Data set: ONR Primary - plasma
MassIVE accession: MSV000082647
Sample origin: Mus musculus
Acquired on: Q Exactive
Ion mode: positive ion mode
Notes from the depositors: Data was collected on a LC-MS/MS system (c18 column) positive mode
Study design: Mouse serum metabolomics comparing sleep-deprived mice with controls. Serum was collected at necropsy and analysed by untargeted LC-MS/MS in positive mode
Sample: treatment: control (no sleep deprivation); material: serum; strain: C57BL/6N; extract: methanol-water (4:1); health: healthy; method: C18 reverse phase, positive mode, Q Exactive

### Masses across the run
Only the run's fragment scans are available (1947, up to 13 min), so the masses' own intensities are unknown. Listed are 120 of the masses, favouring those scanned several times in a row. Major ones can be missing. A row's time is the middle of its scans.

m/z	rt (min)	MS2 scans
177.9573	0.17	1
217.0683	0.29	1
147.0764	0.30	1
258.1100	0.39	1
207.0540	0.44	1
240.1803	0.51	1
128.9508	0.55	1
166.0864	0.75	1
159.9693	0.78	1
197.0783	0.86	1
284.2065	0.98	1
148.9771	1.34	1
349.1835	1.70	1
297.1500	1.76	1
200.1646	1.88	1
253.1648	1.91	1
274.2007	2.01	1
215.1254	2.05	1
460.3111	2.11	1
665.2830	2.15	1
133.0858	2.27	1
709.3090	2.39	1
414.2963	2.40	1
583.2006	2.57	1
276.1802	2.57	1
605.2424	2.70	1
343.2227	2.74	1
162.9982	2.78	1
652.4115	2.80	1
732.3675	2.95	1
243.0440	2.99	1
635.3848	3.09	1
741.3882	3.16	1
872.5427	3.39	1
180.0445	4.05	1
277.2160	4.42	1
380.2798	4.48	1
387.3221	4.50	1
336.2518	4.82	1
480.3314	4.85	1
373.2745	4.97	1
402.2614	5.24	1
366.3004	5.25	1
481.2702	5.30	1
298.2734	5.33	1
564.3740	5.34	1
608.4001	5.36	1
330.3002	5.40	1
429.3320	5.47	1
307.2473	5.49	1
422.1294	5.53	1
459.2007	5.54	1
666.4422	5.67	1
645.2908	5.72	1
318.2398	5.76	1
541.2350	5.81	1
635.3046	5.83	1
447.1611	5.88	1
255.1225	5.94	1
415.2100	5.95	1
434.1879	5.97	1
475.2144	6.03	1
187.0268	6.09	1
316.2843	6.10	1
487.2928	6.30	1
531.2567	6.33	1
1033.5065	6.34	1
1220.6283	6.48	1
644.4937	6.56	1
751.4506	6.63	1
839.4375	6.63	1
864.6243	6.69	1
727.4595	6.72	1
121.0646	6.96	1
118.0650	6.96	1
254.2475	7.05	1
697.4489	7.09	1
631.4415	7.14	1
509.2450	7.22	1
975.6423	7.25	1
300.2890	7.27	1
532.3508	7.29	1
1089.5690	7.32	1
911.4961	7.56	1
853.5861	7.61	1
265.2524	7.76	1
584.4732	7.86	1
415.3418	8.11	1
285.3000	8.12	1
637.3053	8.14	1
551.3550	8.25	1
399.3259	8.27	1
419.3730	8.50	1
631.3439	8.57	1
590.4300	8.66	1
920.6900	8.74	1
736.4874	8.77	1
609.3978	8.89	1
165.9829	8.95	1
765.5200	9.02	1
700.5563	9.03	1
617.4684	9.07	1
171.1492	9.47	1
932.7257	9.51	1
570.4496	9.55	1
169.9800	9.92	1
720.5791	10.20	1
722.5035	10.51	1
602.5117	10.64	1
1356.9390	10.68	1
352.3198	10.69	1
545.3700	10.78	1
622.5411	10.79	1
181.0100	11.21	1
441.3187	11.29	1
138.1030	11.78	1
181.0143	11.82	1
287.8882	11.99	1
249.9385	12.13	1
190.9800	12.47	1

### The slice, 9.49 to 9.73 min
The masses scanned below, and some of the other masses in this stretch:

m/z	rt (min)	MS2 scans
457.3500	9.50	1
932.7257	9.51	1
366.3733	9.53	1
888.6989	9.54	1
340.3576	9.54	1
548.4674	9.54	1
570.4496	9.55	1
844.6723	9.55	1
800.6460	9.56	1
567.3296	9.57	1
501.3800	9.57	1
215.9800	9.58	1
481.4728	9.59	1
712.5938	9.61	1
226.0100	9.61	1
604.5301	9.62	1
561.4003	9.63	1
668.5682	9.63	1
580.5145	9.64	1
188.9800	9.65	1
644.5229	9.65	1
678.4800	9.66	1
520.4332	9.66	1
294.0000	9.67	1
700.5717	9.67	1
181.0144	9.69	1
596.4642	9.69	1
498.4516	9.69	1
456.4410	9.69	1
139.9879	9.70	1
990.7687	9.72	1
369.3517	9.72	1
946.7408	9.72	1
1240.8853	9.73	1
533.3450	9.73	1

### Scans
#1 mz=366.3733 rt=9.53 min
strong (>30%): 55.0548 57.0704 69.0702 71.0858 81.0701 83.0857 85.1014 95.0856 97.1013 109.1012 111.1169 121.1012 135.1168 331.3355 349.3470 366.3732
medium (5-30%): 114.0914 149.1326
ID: C24H48NO+; most likely C24H47NO as [M+H]+. No structure assigned. Confidence 0.95. Likely class: Fatty Acyls.
Assigned peaks: 55.0548: C4H7+; 57.0704: C4H9+; 69.0702: C5H9+; 71.0858: C5H11+; 81.0701: C6H9+; 83.0857: C6H11+; 85.1014: C6H13+; 95.0856: C7H11+; 97.1013: C7H13+; 109.1012: C8H13+; 111.1169: C8H15+; 114.0914: C6H12NO+; 121.1012: C9H13+; 135.1168: C10H15+; 149.1326: C11H17+; 331.3355: C24H43+ (H2O + NH3 lost); 349.3470: C24H45O+ (NH3 lost); 366.3732: C24H48NO+ (precursor)

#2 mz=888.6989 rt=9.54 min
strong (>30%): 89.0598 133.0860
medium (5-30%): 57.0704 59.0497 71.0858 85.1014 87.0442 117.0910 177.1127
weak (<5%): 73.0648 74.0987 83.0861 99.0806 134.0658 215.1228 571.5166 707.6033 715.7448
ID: By mass alone: 117.0910 C6H13O2+, 89.0598 C4H9O2+, 87.0442 C4H7O2+, 85.1014 C6H13+, 71.0858 C5H11+, 59.0497 C3H7O+, 57.0704 C4H9+. Possible markers: 89.0598 (polyethylene glycol unit).

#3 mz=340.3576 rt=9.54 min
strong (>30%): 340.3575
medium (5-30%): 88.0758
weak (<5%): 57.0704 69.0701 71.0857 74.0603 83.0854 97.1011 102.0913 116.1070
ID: [M+H]+ of C22H45NO; a weak lead is Docosanamide, CCCCCCCCCCCCCCCCCCCCCC(N)=O or something close to it. Confidence 0.65. Likely class: Fatty Acyls.
Assigned peaks: 57.0704: C4H9+; 69.0701: C5H9+; 71.0857: C5H11+; 74.0603: C3H8NO+; 83.0854: C6H11+; 88.0758: C4H10NO+; 97.1011: C7H13+; 102.0913: C5H12NO+; 116.1070: C6H14NO+; 340.3575: C22H46NO+ (precursor)

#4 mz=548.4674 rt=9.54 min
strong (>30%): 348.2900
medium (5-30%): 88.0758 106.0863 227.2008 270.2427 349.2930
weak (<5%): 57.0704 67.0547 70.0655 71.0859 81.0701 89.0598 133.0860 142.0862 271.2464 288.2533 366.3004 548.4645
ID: Ion formula probably C34H62NO4+. Confidence 0.80.
Assigned peaks: 88.0758: C4H10NO+; 106.0863: C4H12NO2+; 227.2008: C14H27O2+; 270.2427: C16H32NO2+; 348.2900: C22H38NO2+; 548.4645: C34H62NO4+ (precursor)

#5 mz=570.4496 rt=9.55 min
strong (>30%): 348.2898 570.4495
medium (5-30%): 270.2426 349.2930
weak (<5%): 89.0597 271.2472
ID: Ion formula probably C34H61NNaO4+. Another ion of the same compound would help confirm this. Confidence 0.78.
Assigned peaks: 270.2426: C16H32NO2+; 348.2898: C22H38NO2+; 570.4495: C34H61NNaO4+ (precursor)

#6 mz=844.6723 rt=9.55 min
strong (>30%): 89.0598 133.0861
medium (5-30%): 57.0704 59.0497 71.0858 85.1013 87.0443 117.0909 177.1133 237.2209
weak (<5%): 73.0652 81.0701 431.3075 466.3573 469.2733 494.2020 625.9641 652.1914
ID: C44H94NO13+; most likely C44H90O13 as [M+NH4]+. No structure assigned. Confidence 0.85. Likely class: Organooxygen compounds.
Structure candidates for C44H90O13 [M+NH4]+, most likely first: CCCCCCCCCCCCOCCOCCOCCOCCOCCOCCOCCOCCOCCOCCOCCOCCOCCCCCCCC, p=5%; CCCCCCCCCCCCCCOCC(C)OCC(C)OCC(C)OCC(C)OCC(C)OCC(C)OCCOCCOCCOCCOCCOCCO, p=5%; something else, p=90%
Assigned peaks: 57.0704: C4H9+; 59.0497: C3H7O+; 71.0858: C5H11+; 73.0652: C4H9O+; 81.0701: C6H9+; 85.1013: C6H13+; 87.0443: C4H7O2+; 117.0909: C6H13O2+; 237.2209: C16H29O+

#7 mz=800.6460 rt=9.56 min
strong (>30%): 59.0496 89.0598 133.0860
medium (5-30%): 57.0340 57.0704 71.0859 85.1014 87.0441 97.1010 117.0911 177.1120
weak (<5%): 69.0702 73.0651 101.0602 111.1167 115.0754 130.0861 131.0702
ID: C42H90NO12+; most likely C42H86O12 as [M+NH4]+. No structure assigned. Confidence 0.94. Likely class: Organooxygen compounds.
Structure candidates for C42H86O12 [M+NH4]+, most likely first: CCCCCCCCCCCCCCCCOCCOCCOCCOCCOCCOCCOCCOCCOCCOCCOCCOCCCC, p=21%; something else, p=79%
Assigned peaks: 57.0340: C3H5O+; 57.0704: C4H9+; 59.0496: C3H7O+; 71.0859: C5H11+; 73.0651: C4H9O+; 85.1014: C6H13+; 87.0441: C4H7O2+; 97.1010: C7H13+; 117.0911: C6H13O2+

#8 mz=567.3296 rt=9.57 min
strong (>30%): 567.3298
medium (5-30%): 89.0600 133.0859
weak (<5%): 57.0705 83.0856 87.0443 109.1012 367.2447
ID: By mass alone: 109.1012 C8H13+, 89.0600 C4H9O2+, 87.0443 C4H7O2+, 83.0856 C6H11+, 57.0705 C4H9+. Possible markers: 89.0600 (polyethylene glycol unit). Candidate ion formulas, none certain: C32H48NaO7+, score 0.32.

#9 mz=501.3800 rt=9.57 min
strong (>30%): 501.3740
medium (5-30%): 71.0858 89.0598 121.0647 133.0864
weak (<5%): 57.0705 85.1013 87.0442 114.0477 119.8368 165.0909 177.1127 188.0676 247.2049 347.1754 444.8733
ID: By mass alone: 121.0647 C8H9O+, 89.0598 C4H9O2+, 87.0442 C4H7O2+, 85.1013 C6H13+, 71.0858 C5H11+, 57.0705 C4H9+. Possible markers: 89.0598 (polyethylene glycol unit). Candidate ion formulas, none certain: C28H53O7+, score 0.22.

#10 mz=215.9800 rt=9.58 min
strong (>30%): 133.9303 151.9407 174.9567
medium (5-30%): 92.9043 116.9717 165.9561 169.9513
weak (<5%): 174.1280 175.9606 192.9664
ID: Likely inorganic or metal-containing ion. Confidence 0.80.

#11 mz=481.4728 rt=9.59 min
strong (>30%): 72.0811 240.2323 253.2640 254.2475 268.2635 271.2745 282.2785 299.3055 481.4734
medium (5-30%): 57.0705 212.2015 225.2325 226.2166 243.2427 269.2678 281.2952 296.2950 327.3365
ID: C30H61N2O2+; most likely C30H60N2O2 as [M+H]+. No structure assigned. Confidence 0.95.
Assigned peaks: 57.0705: C4H9+; 72.0811: C4H10N+; 212.2015: C13H26NO+; 225.2325: C14H29N2+; 226.2166: C14H28NO+; 240.2323: C15H30NO+; 243.2427: C14H31N2O+; 253.2640: C16H33N2+; 254.2475: C16H32NO+; 268.2635: C17H34NO+; 271.2745: C16H35N2O+; 281.2952: C18H37N2+; 282.2785: C18H36NO+ (C12H25NO lost); 296.2950: C19H38NO+ (C11H23NO lost); 299.3055: C18H39N2O+ (C12H22O lost); 327.3365: C20H43N2O+ (C10H18O lost); 481.4734: C30H61N2O2+ (precursor)

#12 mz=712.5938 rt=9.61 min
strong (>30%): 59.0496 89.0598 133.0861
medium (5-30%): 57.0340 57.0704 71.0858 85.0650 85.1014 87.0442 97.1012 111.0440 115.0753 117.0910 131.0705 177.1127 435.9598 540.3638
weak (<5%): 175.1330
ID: C38H82NO10+; most likely C38H78O10 as [M+NH4]+. No structure assigned. Confidence 0.93. Likely class: Organooxygen compounds.
Structure candidates for C38H78O10 [M+NH4]+, most likely first: CCCCCCCCCCCCCCCCCCCCOCCOCCOCCOCCOCCOCCOCCOCCOCCO (in silico), p=14%; CCCCCCCCCCCCCCCCCCOCCOCCOCCOCCOCCOCCOCCOCCOCCOCC, p=5%; CCCCCCCCCCCCCCCCCCOCC(C)OCC(C)OCCOCCOCCOCCOCCOCCOCCO (in silico), p=3%; something else, p=78%
Assigned peaks: 57.0340: C3H5O+; 57.0704: C4H9+; 59.0496: C3H7O+; 71.0858: C5H11+; 85.0650: C5H9O+; 85.1014: C6H13+; 87.0442: C4H7O2+; 97.1012: C7H13+; 111.0440: C6H7O2+; 115.0753: C6H11O2+; 117.0910: C6H13O2+; 131.0705: C6H11O3+; 175.1330: C9H19O3+

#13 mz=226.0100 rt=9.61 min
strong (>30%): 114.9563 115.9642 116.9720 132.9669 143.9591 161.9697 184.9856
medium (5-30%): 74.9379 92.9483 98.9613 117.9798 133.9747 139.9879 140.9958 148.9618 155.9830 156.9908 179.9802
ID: Likely inorganic or metal-containing ion. Confidence 0.80.

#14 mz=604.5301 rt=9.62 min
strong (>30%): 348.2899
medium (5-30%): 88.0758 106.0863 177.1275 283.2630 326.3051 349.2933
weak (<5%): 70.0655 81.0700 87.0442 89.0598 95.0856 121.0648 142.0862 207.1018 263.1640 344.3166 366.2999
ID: Ion formula probably C38H70NO4+. Confidence 0.80.
Assigned peaks: 87.0442: C4H7O2+; 88.0758: C4H10NO+; 106.0863: C4H12NO2+; 177.1275: C12H17O+; 207.1018: C12H15O3+; 263.1640: C16H23O3+; 283.2630: C18H35O2+; 326.3051: C20H40NO2+; 348.2899: C22H38NO2+

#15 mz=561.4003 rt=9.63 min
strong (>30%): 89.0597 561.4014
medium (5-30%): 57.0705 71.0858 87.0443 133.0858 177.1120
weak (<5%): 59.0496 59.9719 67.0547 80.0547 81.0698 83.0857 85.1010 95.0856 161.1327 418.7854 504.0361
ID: By mass alone: 161.1327 C12H17+, 95.0856 C7H11+, 89.0597 C4H9O2+, 87.0443 C4H7O2+, 85.1010 C6H13+, 83.0857 C6H11+, 81.0698 C6H9+, 71.0858 C5H11+, 67.0547 C5H7+, 59.0496 C3H7O+, 57.0705 C4H9+. Possible markers: 89.0597 (polyethylene glycol unit). Candidate ion formulas, none certain: C30H57O9+, score 0.44.

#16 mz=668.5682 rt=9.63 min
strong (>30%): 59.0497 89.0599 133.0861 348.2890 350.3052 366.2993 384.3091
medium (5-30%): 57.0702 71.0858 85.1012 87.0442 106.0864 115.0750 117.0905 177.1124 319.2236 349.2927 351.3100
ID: By mass alone: 106.0864 C4H12NO2+, 89.0599 C4H9O2+, 87.0442 C4H7O2+, 85.1012 C6H13+, 71.0858 C5H11+, 59.0497 C3H7O+, 57.0702 C4H9+. Possible markers: 89.0599 (polyethylene glycol unit).

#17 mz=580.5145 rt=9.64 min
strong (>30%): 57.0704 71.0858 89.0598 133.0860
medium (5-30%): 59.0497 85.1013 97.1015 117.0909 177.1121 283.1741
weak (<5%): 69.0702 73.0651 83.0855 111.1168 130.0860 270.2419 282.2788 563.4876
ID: C32H70NO7+; most likely C32H66O7 as [M+NH4]+. No structure assigned. Confidence 0.91. Likely class: Organooxygen compounds.
Structure candidates for C32H66O7 [M+NH4]+, most likely first: CCCCCCCCCCCCCCCCCCCCOCCOCCOCCOCCOCCOCCO (in silico), p=17%; CCCCCCCCCCOCCOCCOCCOCCOCCOCCOCCCCCCCCCC, p=4%; something else, p=79%
Assigned peaks: 57.0704: C4H9+; 59.0497: C3H7O+; 69.0702: C5H9+; 71.0858: C5H11+; 73.0651: C4H9O+; 83.0855: C6H11+; 85.1013: C6H13+; 97.1015: C7H13+; 117.0909: C6H13O2+; 270.2419: C16H32NO2+; 282.2788: C18H36NO+; 283.1741: C12H27O7+; 563.4876: C32H67O7+ (NH3 lost)

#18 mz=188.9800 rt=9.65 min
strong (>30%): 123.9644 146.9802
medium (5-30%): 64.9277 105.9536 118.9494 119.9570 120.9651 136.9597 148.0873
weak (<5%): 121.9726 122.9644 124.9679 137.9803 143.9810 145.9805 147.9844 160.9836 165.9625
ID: Likely inorganic or metal-containing ion. Confidence 0.80.

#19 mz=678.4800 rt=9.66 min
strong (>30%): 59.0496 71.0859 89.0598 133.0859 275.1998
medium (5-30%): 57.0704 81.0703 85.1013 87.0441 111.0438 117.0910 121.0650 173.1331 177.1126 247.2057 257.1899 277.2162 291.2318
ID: By mass alone: 173.1331 C13H17+, 121.0650 C8H9O+, 117.0910 C6H13O2+, 111.0438 C6H7O2+, 89.0598 C4H9O2+, 87.0441 C4H7O2+, 85.1013 C6H13+, 81.0703 C6H9+, 71.0859 C5H11+, 59.0496 C3H7O+, 57.0704 C4H9+. Possible markers: 89.0598 (polyethylene glycol unit).

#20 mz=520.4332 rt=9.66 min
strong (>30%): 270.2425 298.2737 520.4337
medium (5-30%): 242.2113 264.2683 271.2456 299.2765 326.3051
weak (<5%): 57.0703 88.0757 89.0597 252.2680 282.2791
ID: C30H59NNaO4+; most likely C30H59NO4 as [M+Na]+. No structure assigned. Another ion of the same compound would help confirm this. Confidence 0.90.
Assigned peaks: 242.2113: C14H28NO2+; 264.2683: C18H34N+; 270.2425: C16H32NO2+; 298.2737: C18H36NO2+; 326.3051: C20H40NO2+ (C10H19NaO2 lost); 520.4337: C30H59NNaO4+ (precursor)

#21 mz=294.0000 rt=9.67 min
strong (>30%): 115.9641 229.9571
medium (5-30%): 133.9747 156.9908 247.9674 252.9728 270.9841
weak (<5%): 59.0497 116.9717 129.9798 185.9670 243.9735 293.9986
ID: Likely inorganic or metal-containing ion. Confidence 0.80.

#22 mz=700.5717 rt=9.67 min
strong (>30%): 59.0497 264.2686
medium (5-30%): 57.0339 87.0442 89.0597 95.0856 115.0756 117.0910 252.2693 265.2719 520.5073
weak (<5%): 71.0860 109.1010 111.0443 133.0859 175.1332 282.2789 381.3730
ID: Level 3: HexCer 18:1;O2/16:0 | C40H77NO8 | [M+H]+.
Assigned peaks: 57.0339: C3H5O+; 59.0497: C3H7O+; 87.0442: C4H7O2+; 95.0856: C7H11+; 115.0756: C6H11O2+; 117.0910: C6H13O2+; 252.2693: C17H34N+; 264.2686: C18H34N+; 282.2789: C18H36NO+; 520.5073: C34H66NO2+ (C6H12O6 lost)

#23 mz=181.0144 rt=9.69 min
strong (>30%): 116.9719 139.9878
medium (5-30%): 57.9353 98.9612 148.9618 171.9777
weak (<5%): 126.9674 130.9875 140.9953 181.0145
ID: Likely inorganic or metal-containing ion. Confidence 0.80.

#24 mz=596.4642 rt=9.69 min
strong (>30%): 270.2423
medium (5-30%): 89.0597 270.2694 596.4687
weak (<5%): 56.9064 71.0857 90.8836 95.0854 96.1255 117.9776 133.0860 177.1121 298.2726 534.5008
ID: By mass alone: 89.0597 C4H9O2+. Possible markers: 89.0597 (polyethylene glycol unit). Candidate ion formulas, none certain: C31H67NO7P+, score 0.70. The first would be C31H66NO7P as [M+H]+.

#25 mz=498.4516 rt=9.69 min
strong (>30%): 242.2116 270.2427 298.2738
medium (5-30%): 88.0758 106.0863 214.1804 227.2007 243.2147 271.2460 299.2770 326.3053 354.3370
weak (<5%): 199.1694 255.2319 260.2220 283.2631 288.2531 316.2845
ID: Comes out with scan 20, and together they fit one molecule, C30H59NO4, as [M+Na]+ there and [M+H]+ here. That would make the ion C30H60NO4+.
Assigned peaks: 88.0758: C4H10NO+; 106.0863: C4H12NO2+; 214.1804: C12H24NO2+; 227.2007: C14H27O2+; 242.2116: C14H28NO2+; 255.2319: C16H31O2+; 270.2427: C16H32NO2+; 283.2631: C18H35O2+; 288.2531: C16H34NO3+; 298.2738: C18H36NO2+; 316.2845: C18H38NO3+ (C12H22O lost); 326.3053: C20H40NO2+ (C10H20O2 lost); 354.3370: C22H44NO2+ (C8H16O2 lost)

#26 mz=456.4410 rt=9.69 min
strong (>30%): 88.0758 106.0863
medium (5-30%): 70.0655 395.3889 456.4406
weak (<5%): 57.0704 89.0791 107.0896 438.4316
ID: [M+H]+ of C28H57NO3; probably N,N-bis(2-hydroxyethyl)tetracosanamide, CCCCCCCCCCCCCCCCCCCCCCCC(=O)N(CCO)CCO or a near isomer. Confidence 0.83. Likely class: Fatty Acyls.
Assigned peaks: 70.0655: C4H8N+; 88.0758: C4H10NO+; 106.0863: C4H12NO2+; 395.3889: C26H51O2+ (C2H7NO lost); 456.4406: C28H58NO3+ (precursor)

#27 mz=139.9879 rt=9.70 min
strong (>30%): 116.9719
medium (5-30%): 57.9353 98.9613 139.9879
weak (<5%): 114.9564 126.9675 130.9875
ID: Likely inorganic or metal-containing ion. Confidence 0.80.

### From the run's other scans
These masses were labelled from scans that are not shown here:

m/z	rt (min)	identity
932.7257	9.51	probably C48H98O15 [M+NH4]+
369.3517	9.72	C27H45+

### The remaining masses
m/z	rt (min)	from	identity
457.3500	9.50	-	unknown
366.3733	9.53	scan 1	probably C24H47NO [M+H]+
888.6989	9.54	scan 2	unknown
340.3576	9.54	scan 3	tentatively Docosanamide or an isomer, C22H45NO [M+H]+, usually a lab contaminant
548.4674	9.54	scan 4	tentatively C34H62NO4+
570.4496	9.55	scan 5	tentatively C34H61NNaO4+
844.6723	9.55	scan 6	probably C44H90O13 [M+NH4]+
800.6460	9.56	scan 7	probably C42H86O12 [M+NH4]+
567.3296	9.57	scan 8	unknown
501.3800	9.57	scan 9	unknown
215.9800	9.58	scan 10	probably an inorganic or metal-containing ion
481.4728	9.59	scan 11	probably C30H60N2O2 [M+H]+
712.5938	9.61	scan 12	probably C38H78O10 [M+NH4]+
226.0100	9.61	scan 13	probably an inorganic or metal-containing ion
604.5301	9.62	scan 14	tentatively C38H70NO4+
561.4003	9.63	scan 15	unknown
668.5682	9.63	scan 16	unknown
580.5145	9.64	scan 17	probably C32H66O7 [M+NH4]+
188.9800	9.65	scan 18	probably an inorganic or metal-containing ion
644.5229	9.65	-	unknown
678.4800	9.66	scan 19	unknown
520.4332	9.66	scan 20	probably C30H59NO4 [M+Na]+
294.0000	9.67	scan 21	probably an inorganic or metal-containing ion
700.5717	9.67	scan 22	HexCer 18:1;O2/16:0, C40H77NO8 [M+H]+
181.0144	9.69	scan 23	probably an inorganic or metal-containing ion
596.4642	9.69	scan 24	unknown
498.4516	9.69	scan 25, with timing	probably [M+H]+ of the molecule that gives 520.4332 (C30H59NO4)
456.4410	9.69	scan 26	likely N,N-bis(2-hydroxyethyl)tetracosanamide or an isomer, C28H57NO3 [M+H]+
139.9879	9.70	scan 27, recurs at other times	probably an inorganic or metal-containing ion (perhaps background, or a peak's tail)
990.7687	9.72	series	likely a PEG-type polymer or detergent, one of a series with steps of C2H4O
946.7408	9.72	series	likely a PEG-type polymer or detergent, one of a series with steps of C2H4O
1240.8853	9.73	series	likely a PEG-type polymer or detergent, one of a series with steps of C2H4O
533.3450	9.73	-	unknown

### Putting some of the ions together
- At 9.66 min, 2 masses probably come from one molecule, C30H59NO4: 520.4332 [M+Na]+ and 498.4516 [M+H]+.